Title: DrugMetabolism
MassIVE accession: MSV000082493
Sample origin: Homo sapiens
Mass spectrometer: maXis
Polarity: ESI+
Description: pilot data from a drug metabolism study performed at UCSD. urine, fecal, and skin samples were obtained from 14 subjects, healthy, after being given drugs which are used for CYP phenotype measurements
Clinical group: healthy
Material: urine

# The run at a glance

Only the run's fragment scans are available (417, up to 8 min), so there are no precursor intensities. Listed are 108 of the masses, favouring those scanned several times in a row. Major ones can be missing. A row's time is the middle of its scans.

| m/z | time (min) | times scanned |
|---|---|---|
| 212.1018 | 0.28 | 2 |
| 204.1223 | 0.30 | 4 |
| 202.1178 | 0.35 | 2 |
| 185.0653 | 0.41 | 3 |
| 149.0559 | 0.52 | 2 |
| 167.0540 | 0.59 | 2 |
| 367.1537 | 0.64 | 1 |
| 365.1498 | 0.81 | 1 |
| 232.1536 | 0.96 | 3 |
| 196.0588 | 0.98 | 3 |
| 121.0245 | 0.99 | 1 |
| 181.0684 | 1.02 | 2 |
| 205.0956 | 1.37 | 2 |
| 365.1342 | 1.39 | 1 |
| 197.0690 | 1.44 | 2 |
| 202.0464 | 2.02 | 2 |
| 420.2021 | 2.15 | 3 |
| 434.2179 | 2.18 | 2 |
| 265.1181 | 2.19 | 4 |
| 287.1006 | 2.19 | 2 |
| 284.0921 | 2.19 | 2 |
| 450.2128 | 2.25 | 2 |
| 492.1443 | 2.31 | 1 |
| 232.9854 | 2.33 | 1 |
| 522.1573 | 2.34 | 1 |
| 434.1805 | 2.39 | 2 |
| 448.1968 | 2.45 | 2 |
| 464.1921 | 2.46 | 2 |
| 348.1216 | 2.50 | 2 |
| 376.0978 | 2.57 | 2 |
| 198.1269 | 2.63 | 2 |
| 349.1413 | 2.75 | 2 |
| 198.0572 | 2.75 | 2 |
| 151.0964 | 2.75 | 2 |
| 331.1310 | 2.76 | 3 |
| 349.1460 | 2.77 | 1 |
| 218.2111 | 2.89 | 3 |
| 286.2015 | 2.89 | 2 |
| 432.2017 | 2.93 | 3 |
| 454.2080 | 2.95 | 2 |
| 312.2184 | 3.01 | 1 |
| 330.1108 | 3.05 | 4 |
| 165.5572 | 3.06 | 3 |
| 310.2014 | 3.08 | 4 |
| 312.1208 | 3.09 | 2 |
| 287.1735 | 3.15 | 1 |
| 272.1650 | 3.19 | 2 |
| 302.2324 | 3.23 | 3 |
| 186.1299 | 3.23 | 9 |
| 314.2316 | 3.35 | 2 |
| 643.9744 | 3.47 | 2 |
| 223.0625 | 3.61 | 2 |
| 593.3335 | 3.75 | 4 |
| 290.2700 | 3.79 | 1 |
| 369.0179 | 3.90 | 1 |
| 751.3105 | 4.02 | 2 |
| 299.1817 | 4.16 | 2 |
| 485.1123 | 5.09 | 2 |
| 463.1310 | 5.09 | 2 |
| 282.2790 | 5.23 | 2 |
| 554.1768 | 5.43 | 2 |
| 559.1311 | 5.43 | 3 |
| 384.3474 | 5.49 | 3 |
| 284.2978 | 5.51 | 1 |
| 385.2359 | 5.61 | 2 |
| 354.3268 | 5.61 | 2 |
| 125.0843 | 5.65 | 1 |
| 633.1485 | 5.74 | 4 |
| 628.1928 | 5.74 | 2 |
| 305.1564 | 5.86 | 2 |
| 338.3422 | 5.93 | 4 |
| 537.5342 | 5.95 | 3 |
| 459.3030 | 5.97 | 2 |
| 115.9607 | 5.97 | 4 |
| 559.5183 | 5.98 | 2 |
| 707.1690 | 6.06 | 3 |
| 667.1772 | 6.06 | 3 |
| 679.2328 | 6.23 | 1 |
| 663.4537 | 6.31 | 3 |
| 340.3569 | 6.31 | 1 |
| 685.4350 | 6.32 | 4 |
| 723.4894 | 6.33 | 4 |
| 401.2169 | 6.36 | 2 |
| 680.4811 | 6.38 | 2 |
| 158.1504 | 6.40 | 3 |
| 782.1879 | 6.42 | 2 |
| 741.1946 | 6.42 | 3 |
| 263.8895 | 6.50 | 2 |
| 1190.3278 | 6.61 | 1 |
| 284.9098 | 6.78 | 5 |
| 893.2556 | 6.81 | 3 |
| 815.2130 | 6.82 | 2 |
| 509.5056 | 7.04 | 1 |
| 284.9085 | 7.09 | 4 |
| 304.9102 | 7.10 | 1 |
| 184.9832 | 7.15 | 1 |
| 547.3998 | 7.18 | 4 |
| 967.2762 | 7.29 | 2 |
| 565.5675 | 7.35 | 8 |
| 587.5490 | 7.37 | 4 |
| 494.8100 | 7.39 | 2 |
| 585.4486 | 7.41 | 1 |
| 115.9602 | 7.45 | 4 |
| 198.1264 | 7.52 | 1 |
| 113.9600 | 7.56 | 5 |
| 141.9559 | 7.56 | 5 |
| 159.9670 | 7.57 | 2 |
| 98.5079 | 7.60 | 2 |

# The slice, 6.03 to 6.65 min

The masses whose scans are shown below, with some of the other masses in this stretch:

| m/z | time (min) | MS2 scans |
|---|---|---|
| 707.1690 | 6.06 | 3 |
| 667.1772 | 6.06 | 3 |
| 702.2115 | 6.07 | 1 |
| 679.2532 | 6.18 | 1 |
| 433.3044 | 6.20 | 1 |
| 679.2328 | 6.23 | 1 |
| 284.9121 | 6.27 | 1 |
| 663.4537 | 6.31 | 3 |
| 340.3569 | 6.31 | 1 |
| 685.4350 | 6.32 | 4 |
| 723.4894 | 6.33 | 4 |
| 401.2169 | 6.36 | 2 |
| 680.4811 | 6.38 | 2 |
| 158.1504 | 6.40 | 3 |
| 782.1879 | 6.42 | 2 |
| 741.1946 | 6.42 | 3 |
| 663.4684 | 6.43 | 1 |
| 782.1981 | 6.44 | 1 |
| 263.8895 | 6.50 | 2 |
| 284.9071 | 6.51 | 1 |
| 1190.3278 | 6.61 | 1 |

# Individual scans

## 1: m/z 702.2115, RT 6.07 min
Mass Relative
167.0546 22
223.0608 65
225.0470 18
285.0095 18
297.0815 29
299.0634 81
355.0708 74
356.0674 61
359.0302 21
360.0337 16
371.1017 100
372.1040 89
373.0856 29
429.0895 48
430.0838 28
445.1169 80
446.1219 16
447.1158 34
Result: Likely siloxane background ion. Confidence 0.95.

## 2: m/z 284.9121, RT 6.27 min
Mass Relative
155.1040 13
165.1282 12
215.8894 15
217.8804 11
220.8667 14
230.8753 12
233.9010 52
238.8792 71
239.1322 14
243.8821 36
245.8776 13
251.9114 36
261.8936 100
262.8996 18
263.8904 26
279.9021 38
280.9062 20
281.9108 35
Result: Likely inorganic or metal-containing ion. A better scan would help confirm this. Confidence 0.67.

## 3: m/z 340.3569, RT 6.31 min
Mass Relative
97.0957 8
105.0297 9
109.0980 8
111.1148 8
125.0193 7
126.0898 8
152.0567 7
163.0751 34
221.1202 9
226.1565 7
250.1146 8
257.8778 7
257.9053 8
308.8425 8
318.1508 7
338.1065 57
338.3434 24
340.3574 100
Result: Ion formula probably C22H46NO+. A better scan would help confirm this.

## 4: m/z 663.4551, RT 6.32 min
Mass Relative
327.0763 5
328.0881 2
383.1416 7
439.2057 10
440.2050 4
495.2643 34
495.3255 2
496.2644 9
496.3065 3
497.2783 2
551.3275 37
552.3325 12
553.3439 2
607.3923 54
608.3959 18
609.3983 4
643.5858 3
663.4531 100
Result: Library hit: Tris(2,4-di-tert-butylphenyl)phosphate; C42H63O4P; [M+H]+; CC(C)(C)c1ccc(OP(=O)(Oc2ccc(C(C)(C)C)cc2C(C)(C)C)Oc2ccc(C(C)(C)C)cc2C(C)(C)C)c(C(C)(C)C)c1. Class: Organic phosphoric acids and derivatives.
Peaks:
  383.1416 C22H24O4P+
  439.2057 C26H32O4P+
  495.2643 C30H40O4P+
  497.2783 C30H42O4P+
  551.3275 C34H48O4P+
  607.3923 C38H56O4P+ loss of C4H8
  663.4531 C42H64O4P+ precursor

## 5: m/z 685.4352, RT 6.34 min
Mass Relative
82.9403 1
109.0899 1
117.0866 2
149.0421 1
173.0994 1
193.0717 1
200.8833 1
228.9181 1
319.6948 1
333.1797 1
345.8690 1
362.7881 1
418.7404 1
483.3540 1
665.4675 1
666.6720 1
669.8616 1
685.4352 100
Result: Elutes with scan 4, and the two masses fit one molecule, C42H63O4P, as [M+H]+ there and [M+Na]+ here. So this ion is probably C42H63NaO4P+.

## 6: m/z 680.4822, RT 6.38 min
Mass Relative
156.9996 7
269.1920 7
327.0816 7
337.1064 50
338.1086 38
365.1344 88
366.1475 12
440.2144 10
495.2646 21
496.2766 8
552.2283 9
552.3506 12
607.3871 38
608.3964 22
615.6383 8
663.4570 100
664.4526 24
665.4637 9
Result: Elutes with scan 4, and together they fit one molecule, C42H63O4P, as [M+H]+ there and [M+NH4]+ here. So this ion is probably C42H67NO4P+.
Peaks:
  495.2646 C30H40O4P+
  607.3871 C38H56O4P+ loss of C4H11N
  663.4570 C42H64O4P+ loss of NH3
  664.4526 C41H63NO4P+ loss of CH4

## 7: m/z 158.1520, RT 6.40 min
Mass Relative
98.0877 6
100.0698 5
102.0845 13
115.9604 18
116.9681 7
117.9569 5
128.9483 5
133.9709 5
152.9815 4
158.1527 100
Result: Likely inorganic or metal-containing ion. A better scan would help confirm this. Confidence 0.75.

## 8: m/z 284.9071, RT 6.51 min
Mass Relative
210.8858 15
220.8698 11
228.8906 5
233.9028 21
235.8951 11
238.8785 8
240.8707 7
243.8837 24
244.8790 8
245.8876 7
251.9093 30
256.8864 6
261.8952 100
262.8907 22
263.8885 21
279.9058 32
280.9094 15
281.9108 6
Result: Likely inorganic or metal-containing ion. Confidence 0.80.

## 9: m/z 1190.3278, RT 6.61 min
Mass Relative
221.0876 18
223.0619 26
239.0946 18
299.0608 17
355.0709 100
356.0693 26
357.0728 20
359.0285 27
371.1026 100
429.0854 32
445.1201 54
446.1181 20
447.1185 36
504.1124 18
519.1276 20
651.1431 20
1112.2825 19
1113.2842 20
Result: Precursor loses C6H6 to 1112.2825.

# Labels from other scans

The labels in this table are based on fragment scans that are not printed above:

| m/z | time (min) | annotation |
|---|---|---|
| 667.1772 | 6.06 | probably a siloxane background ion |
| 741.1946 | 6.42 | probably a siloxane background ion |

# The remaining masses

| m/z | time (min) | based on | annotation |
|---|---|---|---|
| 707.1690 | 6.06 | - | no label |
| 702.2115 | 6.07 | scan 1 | probably a siloxane background ion |
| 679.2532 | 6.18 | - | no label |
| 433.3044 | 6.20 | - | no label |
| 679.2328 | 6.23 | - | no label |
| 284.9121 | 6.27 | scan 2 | probably an inorganic or metal-containing ion |
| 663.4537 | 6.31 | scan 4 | putatively Tris(2,4-di-tert-butylphenyl)phosphate, C42H63O4P [M+H]+, usually a lab contaminant |
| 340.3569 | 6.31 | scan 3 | tentatively C22H46NO+ |
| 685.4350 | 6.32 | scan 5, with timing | probably [M+Na]+ of the molecule that gives 663.4537 (putatively Tris(2,4-di-tert-butylphenyl)phosphate), usually a lab contaminant |
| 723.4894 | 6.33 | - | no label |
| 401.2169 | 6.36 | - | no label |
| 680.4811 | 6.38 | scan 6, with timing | probably [M+NH4]+ of the molecule that gives 663.4537 (putatively Tris(2,4-di-tert-butylphenyl)phosphate), usually a lab contaminant |
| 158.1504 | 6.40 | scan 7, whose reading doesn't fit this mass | no label |
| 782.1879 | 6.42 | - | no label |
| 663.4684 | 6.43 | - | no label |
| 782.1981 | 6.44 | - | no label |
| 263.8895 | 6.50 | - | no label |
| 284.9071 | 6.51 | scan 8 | probably an inorganic or metal-containing ion |
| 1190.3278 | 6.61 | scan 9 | no label |

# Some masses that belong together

- At 6.31 min, 3 masses probably come from one molecule, putatively Tris(2,4-di-tert-butylphenyl)phosphate (C42H63O4P), usually a lab contaminant: 663.4537 [M+H]+, 685.4350 [M+Na]+ and 680.4811 [M+NH4]+.